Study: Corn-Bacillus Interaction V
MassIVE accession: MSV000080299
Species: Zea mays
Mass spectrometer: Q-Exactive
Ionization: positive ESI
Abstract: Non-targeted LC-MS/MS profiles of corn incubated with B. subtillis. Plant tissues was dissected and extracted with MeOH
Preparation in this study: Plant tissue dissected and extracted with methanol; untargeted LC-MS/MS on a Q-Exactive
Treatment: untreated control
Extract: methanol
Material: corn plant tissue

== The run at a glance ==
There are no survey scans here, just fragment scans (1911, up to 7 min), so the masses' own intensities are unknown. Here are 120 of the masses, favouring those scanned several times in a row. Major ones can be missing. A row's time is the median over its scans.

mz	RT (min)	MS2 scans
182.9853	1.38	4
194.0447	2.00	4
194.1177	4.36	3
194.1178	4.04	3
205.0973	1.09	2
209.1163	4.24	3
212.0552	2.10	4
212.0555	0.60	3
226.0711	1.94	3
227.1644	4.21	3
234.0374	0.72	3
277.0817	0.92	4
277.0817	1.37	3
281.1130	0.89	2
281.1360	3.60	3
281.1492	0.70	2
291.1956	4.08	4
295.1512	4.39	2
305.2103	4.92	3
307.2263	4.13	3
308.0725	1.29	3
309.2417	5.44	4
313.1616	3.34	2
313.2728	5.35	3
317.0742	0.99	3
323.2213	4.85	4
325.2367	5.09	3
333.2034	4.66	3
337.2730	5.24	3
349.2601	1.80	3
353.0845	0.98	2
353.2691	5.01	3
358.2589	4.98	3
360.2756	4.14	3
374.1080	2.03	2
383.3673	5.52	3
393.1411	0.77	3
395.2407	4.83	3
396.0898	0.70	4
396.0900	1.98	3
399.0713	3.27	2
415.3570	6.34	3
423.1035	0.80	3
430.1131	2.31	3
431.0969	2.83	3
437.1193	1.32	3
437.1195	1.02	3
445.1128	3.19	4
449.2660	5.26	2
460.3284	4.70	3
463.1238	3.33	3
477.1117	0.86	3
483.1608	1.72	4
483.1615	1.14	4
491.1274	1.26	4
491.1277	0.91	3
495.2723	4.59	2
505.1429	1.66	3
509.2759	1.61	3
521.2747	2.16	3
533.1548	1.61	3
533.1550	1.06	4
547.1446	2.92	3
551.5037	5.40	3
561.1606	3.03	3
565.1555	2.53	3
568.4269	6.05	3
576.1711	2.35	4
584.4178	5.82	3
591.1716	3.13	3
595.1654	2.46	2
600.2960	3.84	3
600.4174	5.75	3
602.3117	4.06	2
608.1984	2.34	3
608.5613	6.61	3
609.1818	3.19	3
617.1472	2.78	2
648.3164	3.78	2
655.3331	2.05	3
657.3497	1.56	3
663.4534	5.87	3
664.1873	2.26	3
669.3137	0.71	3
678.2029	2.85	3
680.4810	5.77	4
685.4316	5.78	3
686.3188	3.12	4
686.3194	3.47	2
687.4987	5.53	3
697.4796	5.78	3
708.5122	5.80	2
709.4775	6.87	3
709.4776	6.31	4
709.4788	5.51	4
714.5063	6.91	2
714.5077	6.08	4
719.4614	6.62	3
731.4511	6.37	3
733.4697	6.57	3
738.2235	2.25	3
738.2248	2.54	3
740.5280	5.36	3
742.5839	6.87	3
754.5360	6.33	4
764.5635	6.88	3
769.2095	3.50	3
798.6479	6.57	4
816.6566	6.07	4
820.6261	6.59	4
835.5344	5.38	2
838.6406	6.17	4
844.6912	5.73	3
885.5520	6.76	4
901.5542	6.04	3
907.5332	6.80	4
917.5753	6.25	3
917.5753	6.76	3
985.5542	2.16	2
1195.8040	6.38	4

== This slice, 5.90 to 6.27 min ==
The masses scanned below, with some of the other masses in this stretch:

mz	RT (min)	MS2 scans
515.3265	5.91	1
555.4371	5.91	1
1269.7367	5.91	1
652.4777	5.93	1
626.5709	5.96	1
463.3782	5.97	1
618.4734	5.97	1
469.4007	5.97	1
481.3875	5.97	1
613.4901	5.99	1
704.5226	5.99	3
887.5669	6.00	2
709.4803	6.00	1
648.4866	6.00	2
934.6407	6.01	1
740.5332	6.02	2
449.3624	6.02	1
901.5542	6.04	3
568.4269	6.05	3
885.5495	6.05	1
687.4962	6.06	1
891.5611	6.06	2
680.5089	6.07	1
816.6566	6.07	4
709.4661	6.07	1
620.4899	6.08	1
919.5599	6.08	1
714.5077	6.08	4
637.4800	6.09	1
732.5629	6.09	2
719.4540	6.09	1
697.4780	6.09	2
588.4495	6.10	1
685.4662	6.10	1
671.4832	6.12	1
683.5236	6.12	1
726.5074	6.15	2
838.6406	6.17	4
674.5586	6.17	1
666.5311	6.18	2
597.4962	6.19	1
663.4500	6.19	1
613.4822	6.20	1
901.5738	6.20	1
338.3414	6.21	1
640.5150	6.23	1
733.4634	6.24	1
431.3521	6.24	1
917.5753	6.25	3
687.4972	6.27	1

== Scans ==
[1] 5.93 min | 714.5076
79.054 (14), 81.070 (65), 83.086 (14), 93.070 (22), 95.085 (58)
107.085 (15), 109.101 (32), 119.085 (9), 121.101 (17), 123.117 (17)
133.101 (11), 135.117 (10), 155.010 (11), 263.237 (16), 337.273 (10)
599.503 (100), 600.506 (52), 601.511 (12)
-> Ion formula C39H73NO8P+; adduct and structure open. (p = 0.96).
Annotated peaks: m/z 79.054 C6H7+; m/z 81.070 C6H9+; m/z 83.086 C6H11+; m/z 93.070 C7H9+; m/z 95.085 C7H11+; m/z 107.085 C8H11+; m/z 109.101 C8H13+; m/z 119.085 C9H11+; m/z 121.101 C9H13+; m/z 123.117 C9H15+; m/z 133.101 C10H13+; m/z 135.117 C10H15+; m/z 155.010 C3H8O5P+; m/z 263.237 C18H31O+; m/z 337.273 C21H37O3+

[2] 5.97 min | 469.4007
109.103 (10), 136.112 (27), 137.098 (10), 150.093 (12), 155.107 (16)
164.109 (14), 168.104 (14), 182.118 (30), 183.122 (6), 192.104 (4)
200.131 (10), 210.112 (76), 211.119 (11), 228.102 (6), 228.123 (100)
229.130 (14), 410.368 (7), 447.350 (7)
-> Fragments with one fitting formula: 155.107 C9H15O2+, 136.112 C9H14N+. Formula candidates: C27H53N2O4+ 0.16.

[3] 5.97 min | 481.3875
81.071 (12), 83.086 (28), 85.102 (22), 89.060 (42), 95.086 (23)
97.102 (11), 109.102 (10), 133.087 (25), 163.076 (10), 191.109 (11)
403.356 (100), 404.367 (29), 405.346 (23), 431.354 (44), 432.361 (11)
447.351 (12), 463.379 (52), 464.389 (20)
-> Best ion formula, uncertain: C29H53O5+. Another ion of the same compound would help confirm this. (p = 0.62).
Annotated peaks: m/z 81.071 C6H9+; m/z 83.086 C6H11+; m/z 85.102 C6H13+; m/z 95.086 C7H11+; m/z 97.102 C7H13+; m/z 109.102 C8H13+; m/z 403.356 C27H47O2+ (loss of C2H6O3); m/z 431.354 C28H47O3+; m/z 432.361 C28H48O3+•; m/z 463.379 C29H51O4+ (loss of H2O)

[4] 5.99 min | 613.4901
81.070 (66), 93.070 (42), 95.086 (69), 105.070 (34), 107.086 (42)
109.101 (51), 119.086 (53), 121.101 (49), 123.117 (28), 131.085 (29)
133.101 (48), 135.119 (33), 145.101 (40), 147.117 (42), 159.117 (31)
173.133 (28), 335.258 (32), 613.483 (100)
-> Fragments with one fitting formula: 173.133 C13H17+, 159.117 C12H15+, 147.117 C11H15+, 145.101 C11H13+, 133.101 C10H13+, 131.085 C10H11+, 123.117 C9H15+, 121.101 C9H13+, 119.086 C9H11+, 109.101 C8H13+, 107.086 C8H11+, 105.070 C8H9+, 95.086 C7H11+, 93.070 C7H9+, 81.070 C6H9+.

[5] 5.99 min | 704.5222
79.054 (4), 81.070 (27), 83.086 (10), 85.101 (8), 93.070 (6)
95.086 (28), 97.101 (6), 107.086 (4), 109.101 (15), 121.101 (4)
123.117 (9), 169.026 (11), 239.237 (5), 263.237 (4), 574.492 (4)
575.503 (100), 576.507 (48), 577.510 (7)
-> Likely formula C38H71O8P ([M+NH4]+, ion C38H75NO8P+). (p = 0.97). Class: Glycerophospholipids.
Annotated peaks: m/z 79.054 C6H7+; m/z 81.070 C6H9+; m/z 83.086 C6H11+; m/z 85.101 C6H13+; m/z 93.070 C7H9+; m/z 95.086 C7H11+; m/z 97.101 C7H13+; m/z 107.086 C8H11+; m/z 109.101 C8H13+; m/z 121.101 C9H13+; m/z 123.117 C9H15+; m/z 169.026 C4H10O5P+; m/z 239.237 C16H31O+; m/z 263.237 C18H31O+; m/z 575.503 C37H67O4+

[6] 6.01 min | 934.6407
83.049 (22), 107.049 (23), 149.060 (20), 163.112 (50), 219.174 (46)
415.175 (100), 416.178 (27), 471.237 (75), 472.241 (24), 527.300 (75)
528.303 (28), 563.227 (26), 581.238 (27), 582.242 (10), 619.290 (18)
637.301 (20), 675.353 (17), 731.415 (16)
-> [M+NH4]+ of C56H84O10, probably CC(C)(C)c1cc(CCC(=O)OCC(CO)(COC(=O)CCc2cc(C(C)(C)C)c(O)c(C(C)(C)C)c2)COC(=O)CCc2cc(C(C)(C)C)c(O)c(C(C)(C)C)c2)cc(C(C)(C)C)c1O. (p = 0.75).
Ranked candidates for C56H84O10 [M+NH4]+: CC(C)(C)c1cc(CCC(=O)OCC(CO)(COC(=O)CCc2cc(C(C)(C)C)c(O)c(C(C)(C)C)c2)COC(=O)CCc2cc(C(C)(C)C)c(O)c(C(C)(C)C)c2)cc(C(C)(C)C)c1O 75%; none of these 25%
Annotated peaks: m/z 83.049 C5H7O+; m/z 107.049 C7H7O+ hydroxybenzyl; m/z 149.060 C9H9O2+; m/z 163.112 C11H15O+; m/z 219.174 C15H23O+ (piece *Cc1cc(C(C)(C)C)c(O)c(C(C)(C)C)c1); m/z 415.175 C23H27O7+; m/z 471.237 C27H35O7+; m/z 527.300 C31H43O7+; m/z 581.238 C32H37O10+; m/z 637.301 C36H45O10+

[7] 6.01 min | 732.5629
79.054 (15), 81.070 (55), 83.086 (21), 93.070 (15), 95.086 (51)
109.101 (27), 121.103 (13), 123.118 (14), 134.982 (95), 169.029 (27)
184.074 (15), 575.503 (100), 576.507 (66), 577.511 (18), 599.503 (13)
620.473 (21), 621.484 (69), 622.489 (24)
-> Fragments with one fitting formula: 109.101 C8H13+, 95.086 C7H11+, 93.070 C7H9+, 83.086 C6H11+, 81.070 C6H9+, 79.054 C6H7+.

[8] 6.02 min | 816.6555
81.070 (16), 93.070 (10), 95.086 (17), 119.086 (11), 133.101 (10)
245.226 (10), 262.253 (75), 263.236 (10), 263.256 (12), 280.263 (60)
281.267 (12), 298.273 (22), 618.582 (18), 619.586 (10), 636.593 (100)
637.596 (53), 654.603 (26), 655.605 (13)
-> Likely formula C46H89NO10 ([M+H]+, ion C46H90NO10+). (p = 0.85).
Annotated peaks: m/z 81.070 C6H9+; m/z 93.070 C7H9+; m/z 95.086 C7H11+; m/z 119.086 C9H11+; m/z 133.101 C10H13+; m/z 245.226 C18H29+; m/z 262.253 C18H32N+; m/z 263.236 C18H31O+; m/z 280.263 C18H34NO+; m/z 298.273 C18H36NO2+; m/z 618.582 C40H76NO3+; m/z 636.593 C40H78NO4+; m/z 654.603 C40H80NO5+; m/z 655.605 C44H79O3+

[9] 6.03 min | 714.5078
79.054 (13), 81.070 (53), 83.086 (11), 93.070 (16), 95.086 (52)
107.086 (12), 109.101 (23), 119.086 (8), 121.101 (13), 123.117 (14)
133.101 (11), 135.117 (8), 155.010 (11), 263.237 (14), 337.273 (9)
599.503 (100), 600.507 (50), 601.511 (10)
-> Ion formula C39H73NO8P+; adduct and structure open. (p = 0.96).
Annotated peaks: m/z 79.054 C6H7+; m/z 81.070 C6H9+; m/z 83.086 C6H11+; m/z 93.070 C7H9+; m/z 95.086 C7H11+; m/z 107.086 C8H11+; m/z 109.101 C8H13+; m/z 119.086 C9H11+; m/z 121.101 C9H13+; m/z 123.117 C9H15+; m/z 133.101 C10H13+; m/z 135.117 C10H15+; m/z 155.010 C3H8O5P+; m/z 263.237 C18H31O+; m/z 337.273 C21H37O3+

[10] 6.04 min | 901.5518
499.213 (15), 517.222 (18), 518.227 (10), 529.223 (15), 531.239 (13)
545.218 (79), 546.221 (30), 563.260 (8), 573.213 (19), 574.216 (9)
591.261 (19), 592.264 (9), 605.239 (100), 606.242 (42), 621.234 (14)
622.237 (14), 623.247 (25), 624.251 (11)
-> Likely formula C55H72N4O7 ([M+H]+, ion C55H73N4O7+). A better scan would help confirm this. (p = 0.74).
Ranked candidates for C55H72N4O7 [M+H]+: C=Cc1c(C)c2cc3nc(c4c5[nH]c(cc6nc(cc1[nH]2)C(C=O)=C6CC)c(C)c5C(=O)C4(O)C(=O)OC)C(CCC(=O)OCC=C(C)CCCC(C)CCCC(C)CCCC(C)C)C3C 18%; none of these 82%
Annotated peaks: m/z 518.227 C29H32N3O6+; m/z 545.218 C33H29N4O4+; m/z 573.213 C34H29N4O5+; m/z 591.261 C35H35N4O5+; m/z 605.239 C35H33N4O6+; m/z 621.234 C35H33N4O7+; m/z 623.247 C35H35N4O7+

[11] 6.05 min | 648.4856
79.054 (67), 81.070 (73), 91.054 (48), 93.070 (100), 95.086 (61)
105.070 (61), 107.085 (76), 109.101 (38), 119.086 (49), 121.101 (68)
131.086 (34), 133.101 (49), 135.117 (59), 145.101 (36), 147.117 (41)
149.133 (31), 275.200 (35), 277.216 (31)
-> Fragments with one fitting formula: 149.133 C11H17+, 147.117 C11H15+, 145.101 C11H13+, 135.117 C10H15+, 133.101 C10H13+, 131.086 C10H11+, 121.101 C9H13+, 119.086 C9H11+, 109.101 C8H13+, 107.085 C8H11+, 105.070 C8H9+, 95.086 C7H11+, 93.070 C7H9+, 91.054 C7H7+, 81.070 C6H9+, 79.054 C6H7+. Formula candidates: C38H66NO7+ 0.26; C35H70NO7S+ 0.11.

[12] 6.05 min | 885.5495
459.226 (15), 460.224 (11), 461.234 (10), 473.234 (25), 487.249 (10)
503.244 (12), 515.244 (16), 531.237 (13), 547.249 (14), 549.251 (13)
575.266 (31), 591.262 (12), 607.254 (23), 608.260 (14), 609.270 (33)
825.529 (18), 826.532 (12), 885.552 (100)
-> Best ion formula, uncertain: C55H73N4O6+. A better scan would help confirm this. (p = 0.51).
Ranked candidates for C55H72N4O6 [M+H]+: Pheophytin-b, C=Cc1c(C)c2cc3nc(c4c5[nH]c(cc6nc(cc1[nH]2)C(C=O)=C6CC)c(C)c5C(=O)C4C(=O)OC)C(CCC(=O)OCC=C(C)CCCC(C)CCCC(C)CCCC(C)C)C3C 9%; C=CC1=C(C)c2cc3[nH]c(c4c5nc(cc6[nH]c(cc1n2)c(C=O)c6CC)C(C)=C5C(=O)C4C(=O)OC)C(CCC(=O)OCC=C(C)CCCC(C)CCCC(C)CCCC(C)C)C3C 4%; none of these 87%
Annotated peaks: m/z 460.224 C27H30N3O4+; m/z 531.237 C33H31N4O3+; m/z 547.249 C36H35O5+; m/z 549.251 C33H33N4O4+; m/z 575.266 C35H35N4O4+; m/z 591.262 C35H35N4O5+; m/z 607.254 C35H35N4O6+; m/z 608.260 C35H36N4O6+•; m/z 609.270 C35H37N4O6+; m/z 825.529 C53H69N4O4+ (loss of C2H4O2); m/z 826.532 C54H70N2O5+•; m/z 885.552 precursor

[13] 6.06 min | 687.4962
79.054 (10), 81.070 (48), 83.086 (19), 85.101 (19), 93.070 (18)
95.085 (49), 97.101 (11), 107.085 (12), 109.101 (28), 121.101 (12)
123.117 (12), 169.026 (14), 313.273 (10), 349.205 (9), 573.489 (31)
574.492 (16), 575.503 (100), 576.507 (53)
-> Likely formula C38H71O8P ([M+H]+, ion C38H72O8P+). (p = 0.96). Class: Glycerophospholipids.
Annotated peaks: m/z 79.054 C6H7+; m/z 81.070 C6H9+; m/z 83.086 C6H11+; m/z 85.101 C6H13+; m/z 93.070 C7H9+; m/z 95.085 C7H11+; m/z 97.101 C7H13+; m/z 107.085 C8H11+; m/z 109.101 C8H13+; m/z 121.101 C9H13+; m/z 123.117 C9H15+; m/z 169.026 C4H10O5P+; m/z 313.273 C19H37O3+; m/z 573.489 C37H65O4+; m/z 574.492 C37H66O4+•; m/z 575.503 C37H67O4+

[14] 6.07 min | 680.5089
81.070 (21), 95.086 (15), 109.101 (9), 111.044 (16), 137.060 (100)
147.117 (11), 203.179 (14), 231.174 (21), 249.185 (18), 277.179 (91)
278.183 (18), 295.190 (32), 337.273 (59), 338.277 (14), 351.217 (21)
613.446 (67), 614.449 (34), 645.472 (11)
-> Likely formula C39H66O8 ([M+NH4]+, ion C39H70NO8+). (p = 0.95).
Annotated peaks: m/z 81.070 C6H9+; m/z 95.086 C7H11+; m/z 109.101 C8H13+; m/z 111.044 C6H7O2+; m/z 137.060 C8H9O2+; m/z 147.117 C11H15+; m/z 203.179 C15H23+; m/z 231.174 C16H23O+; m/z 249.185 C16H25O2+; m/z 277.179 C17H25O3+; m/z 295.190 C17H27O4+; m/z 337.273 C21H37O3+; m/z 351.217 C20H31O5+; m/z 613.446 C38H61O6+; m/z 645.472 C39H65O7+ (loss of H2O + NH3)

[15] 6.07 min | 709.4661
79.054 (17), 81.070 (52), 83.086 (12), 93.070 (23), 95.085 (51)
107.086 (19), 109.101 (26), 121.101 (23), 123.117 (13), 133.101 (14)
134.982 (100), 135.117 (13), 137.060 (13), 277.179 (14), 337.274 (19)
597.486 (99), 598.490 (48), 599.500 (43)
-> Fragments with one fitting formula: 135.117 C10H15+, 133.101 C10H13+, 123.117 C9H15+, 121.101 C9H13+, 109.101 C8H13+, 107.086 C8H11+, 95.085 C7H11+, 93.070 C7H9+, 83.086 C6H11+, 81.070 C6H9+, 79.054 C6H7+.

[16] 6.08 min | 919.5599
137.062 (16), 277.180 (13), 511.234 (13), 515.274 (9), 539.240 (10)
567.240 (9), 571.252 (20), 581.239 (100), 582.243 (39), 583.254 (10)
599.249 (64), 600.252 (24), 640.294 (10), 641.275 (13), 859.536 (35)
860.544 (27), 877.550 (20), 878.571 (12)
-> Likely formula C55H74N4O8 ([M+H]+, ion C55H75N4O8+). A better scan would help confirm this. (p = 0.70).
Annotated peaks: m/z 277.180 C17H25O3+; m/z 515.274 C28H39N2O7+; m/z 567.240 C35H35O7+; m/z 581.239 C33H33N4O6+; m/z 583.254 C33H35N4O6+; m/z 599.249 C33H35N4O7+; m/z 641.275 C36H39N3O8+•; m/z 859.536 C53H71N4O6+ (loss of C2H4O2); m/z 877.550 C53H73N4O7+ (loss of C2H2O)

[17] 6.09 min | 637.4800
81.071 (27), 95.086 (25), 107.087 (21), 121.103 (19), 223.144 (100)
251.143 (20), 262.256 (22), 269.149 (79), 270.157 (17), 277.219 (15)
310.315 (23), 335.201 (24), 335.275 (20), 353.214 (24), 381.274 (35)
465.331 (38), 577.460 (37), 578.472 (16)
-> Best ion formula, uncertain: C39H66NaO5+. Another ion of the same compound would help confirm this.

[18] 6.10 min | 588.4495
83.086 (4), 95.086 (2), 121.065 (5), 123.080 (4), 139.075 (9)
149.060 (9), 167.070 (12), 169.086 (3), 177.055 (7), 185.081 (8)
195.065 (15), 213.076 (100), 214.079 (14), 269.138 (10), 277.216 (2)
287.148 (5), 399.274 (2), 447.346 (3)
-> Best ion formula, uncertain: C32H62NO8+. A better scan would help confirm this. (p = 0.71).
Ranked candidates for C32H58O8 [M+NH4]+: tris(2-ethylhexyl) 2-acetyloxypropane-1,2,3-tricarboxylate, CCCCC(CC)COC(=O)CC(CC(=O)OCC(CC)CCCC)(OC(C)=O)C(=O)OCC(CC)CCCC 17%; none of these 83%
Annotated peaks: m/z 121.065 C8H9O+; m/z 139.075 C8H11O2+; m/z 149.060 C9H9O2+; m/z 167.070 C9H11O3+; m/z 177.055 C10H9O3+; m/z 185.081 C9H13O4+; m/z 195.065 C10H11O4+; m/z 213.076 C10H13O5+; m/z 269.138 C14H21O5+; m/z 287.148 C14H23O6+

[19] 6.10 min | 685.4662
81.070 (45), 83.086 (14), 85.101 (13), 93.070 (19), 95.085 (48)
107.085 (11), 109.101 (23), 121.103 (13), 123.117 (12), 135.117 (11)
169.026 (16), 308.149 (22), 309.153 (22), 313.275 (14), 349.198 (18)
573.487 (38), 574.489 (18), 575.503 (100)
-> Appears at about the same time as scan 14, and the two masses fit one molecule, C39H66O8, as [M+NH4]+ there and [M+Na]+ here. So this ion is probably C39H66NaO8+.
Annotated peaks: m/z 81.070 C6H9+; m/z 83.086 C6H11+; m/z 85.101 C6H13+; m/z 93.070 C7H9+; m/z 95.085 C7H11+; m/z 107.085 C8H11+; m/z 109.101 C8H13+; m/z 123.117 C9H15+; m/z 135.117 C10H15+; m/z 169.026 C9H6NaO2+; m/z 309.153 C13H25O8+; m/z 313.275 C19H37O3+; m/z 349.198 C18H30NaO5+

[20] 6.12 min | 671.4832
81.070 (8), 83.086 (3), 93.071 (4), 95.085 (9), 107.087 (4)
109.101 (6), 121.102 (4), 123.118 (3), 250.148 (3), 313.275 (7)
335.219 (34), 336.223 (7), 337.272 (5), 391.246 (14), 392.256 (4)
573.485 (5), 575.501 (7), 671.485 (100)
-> Best ion formula, uncertain: C39H68NaO7+.
Annotated peaks: m/z 81.070 C6H9+; m/z 83.086 C6H11+; m/z 93.071 C7H9+; m/z 95.085 C7H11+; m/z 109.101 C8H13+; m/z 313.275 C19H37O3+; m/z 335.219 C18H32NaO4+; m/z 391.246 C21H36NaO5+; m/z 392.256 C23H36O5+•; m/z 671.485 precursor

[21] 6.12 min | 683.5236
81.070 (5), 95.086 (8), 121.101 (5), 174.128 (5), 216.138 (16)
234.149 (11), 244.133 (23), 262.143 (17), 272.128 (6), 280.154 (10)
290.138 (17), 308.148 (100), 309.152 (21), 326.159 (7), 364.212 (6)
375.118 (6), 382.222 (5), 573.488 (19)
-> Best ion formula, uncertain: C38H71N2O8+. (p = 0.58).
Annotated peaks: m/z 81.070 C6H9+; m/z 95.086 C7H11+; m/z 121.101 C9H13+; m/z 174.128 C12H16N+; m/z 216.138 C14H18NO+; m/z 234.149 C14H20NO2+; m/z 244.133 C15H18NO2+; m/z 262.143 C15H20NO3+; m/z 272.128 C16H18NO3+; m/z 280.154 C15H22NO4+; m/z 290.138 C16H20NO4+; m/z 308.148 C16H22NO5+; m/z 326.159 C16H24NO6+; m/z 364.212 C20H30NO5+; m/z 382.222 C20H32NO6+; m/z 573.488 C37H65O4+

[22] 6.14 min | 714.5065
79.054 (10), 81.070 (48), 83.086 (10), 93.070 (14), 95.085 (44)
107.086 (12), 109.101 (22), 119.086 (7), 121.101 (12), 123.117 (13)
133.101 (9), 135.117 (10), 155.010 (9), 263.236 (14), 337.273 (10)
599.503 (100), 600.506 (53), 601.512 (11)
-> Ion formula C39H73NO8P+; adduct and structure open. (p = 0.96).
Annotated peaks: m/z 79.054 C6H7+; m/z 81.070 C6H9+; m/z 83.086 C6H11+; m/z 93.070 C7H9+; m/z 95.085 C7H11+; m/z 107.086 C8H11+; m/z 109.101 C8H13+; m/z 119.086 C9H11+; m/z 121.101 C9H13+; m/z 123.117 C9H15+; m/z 133.101 C10H13+; m/z 135.117 C10H15+; m/z 155.010 C3H8O5P+; m/z 263.236 C18H31O+; m/z 337.273 C21H37O3+

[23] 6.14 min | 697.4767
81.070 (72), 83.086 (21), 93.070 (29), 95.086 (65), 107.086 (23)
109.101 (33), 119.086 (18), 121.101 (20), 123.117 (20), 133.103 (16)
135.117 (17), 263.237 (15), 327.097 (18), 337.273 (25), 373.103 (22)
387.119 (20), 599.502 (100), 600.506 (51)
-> A weak lead: PA 36:4, C39H69O8P, [M+H]+. (p = 0.57).
Annotated peaks: m/z 81.070 C6H9+; m/z 83.086 C6H11+; m/z 93.070 C7H9+; m/z 95.086 C7H11+; m/z 107.086 C8H11+; m/z 109.101 C8H13+; m/z 119.086 C9H11+; m/z 121.101 C9H13+; m/z 123.117 C9H15+; m/z 135.117 C10H15+; m/z 263.237 C18H31O+; m/z 337.273 C21H37O3+; m/z 373.103 C16H22O8P+; m/z 387.119 C17H24O8P+; m/z 599.502 C39H67O4+ (loss of H3PO4)

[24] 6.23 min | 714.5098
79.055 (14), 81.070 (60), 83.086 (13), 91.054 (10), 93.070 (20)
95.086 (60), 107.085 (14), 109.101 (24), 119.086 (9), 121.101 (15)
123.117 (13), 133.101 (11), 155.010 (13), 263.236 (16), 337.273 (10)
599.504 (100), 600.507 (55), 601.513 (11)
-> Ion formula C39H73NO8P+; adduct and structure open. (p = 0.96). Class: Glycerophospholipids.
Annotated peaks: m/z 79.055 C6H7+; m/z 81.070 C6H9+; m/z 83.086 C6H11+; m/z 91.054 C7H7+; m/z 93.070 C7H9+; m/z 95.086 C7H11+; m/z 107.085 C8H11+; m/z 109.101 C8H13+; m/z 119.086 C9H11+; m/z 121.101 C9H13+; m/z 123.117 C9H15+; m/z 133.101 C10H13+; m/z 155.010 C3H8O5P+; m/z 263.236 C18H31O+; m/z 337.273 C21H37O3+

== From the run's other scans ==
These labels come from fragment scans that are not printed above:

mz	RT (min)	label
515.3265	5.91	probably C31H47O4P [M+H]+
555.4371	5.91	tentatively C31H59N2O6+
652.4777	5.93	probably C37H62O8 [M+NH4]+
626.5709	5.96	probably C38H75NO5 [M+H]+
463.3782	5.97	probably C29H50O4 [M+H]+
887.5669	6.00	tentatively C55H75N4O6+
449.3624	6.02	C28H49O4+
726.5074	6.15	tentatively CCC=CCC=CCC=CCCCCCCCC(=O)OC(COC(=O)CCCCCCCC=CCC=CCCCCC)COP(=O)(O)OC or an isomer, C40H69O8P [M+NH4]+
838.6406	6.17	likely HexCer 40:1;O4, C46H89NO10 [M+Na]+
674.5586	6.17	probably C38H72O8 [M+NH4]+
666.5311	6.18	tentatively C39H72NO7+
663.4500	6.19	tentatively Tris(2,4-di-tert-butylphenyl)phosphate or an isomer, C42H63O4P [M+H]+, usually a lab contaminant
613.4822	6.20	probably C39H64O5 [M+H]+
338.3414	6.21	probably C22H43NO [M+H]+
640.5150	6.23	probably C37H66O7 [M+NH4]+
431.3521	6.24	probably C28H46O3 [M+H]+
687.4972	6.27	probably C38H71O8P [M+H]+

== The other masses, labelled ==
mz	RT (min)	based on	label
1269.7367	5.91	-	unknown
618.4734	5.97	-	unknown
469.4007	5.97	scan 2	unknown
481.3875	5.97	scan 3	tentatively C29H53O5+
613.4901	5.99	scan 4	unknown
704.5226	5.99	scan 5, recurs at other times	probably C38H71O8P [M+NH4]+ (perhaps background, or a peak's tail)
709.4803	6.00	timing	probably [M+Na]+ of the molecule that gives 687.4962 (C38H71O8P)
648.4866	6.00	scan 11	unknown
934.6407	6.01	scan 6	likely CC(C)(C)c1cc(CCC(=O)OCC(CO)(COC(=O)CCc2cc(C(C)(C)C)c(O)c(C(C)(C)C)c2)COC(=O)CCc2cc(C(C)(C)C)c(O)c(C(C)(C)C)c2)cc(C(C)(C)C)c1O, C56H84O10 [M+NH4]+, usually a lab contaminant
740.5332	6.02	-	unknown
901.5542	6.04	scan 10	probably C55H72N4O7 [M+H]+
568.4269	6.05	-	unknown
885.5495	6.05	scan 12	tentatively C55H73N4O6+
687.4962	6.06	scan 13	probably C38H71O8P [M+H]+
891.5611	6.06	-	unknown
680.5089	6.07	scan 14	probably C39H66O8 [M+NH4]+
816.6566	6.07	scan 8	probably C46H89NO10 [M+H]+
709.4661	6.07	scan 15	unknown
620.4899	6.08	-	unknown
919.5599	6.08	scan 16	probably C55H74N4O8 [M+H]+
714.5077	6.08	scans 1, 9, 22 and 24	C39H73NO8P+
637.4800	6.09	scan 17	tentatively C39H66NaO5+
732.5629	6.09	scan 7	unknown
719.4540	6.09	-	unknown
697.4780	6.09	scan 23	tentatively PA 36:4, C39H69O8P [M+H]+
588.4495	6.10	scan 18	tentatively C32H62NO8+
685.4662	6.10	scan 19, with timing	probably [M+Na]+ of the molecule that gives 680.5089 (C39H66O8)
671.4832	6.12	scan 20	tentatively C39H68NaO7+
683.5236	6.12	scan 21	tentatively C38H71N2O8+
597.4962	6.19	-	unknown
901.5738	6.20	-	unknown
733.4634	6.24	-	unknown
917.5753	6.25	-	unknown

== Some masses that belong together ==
- At 6.06 min, 2 masses probably come from one molecule, C38H71O8P: 687.4962 [M+H]+ and 709.4803 [M+Na]+.
- At 6.07 min, 2 masses probably come from one molecule, C39H66O8: 680.5089 [M+NH4]+ and 685.4662 [M+Na]+.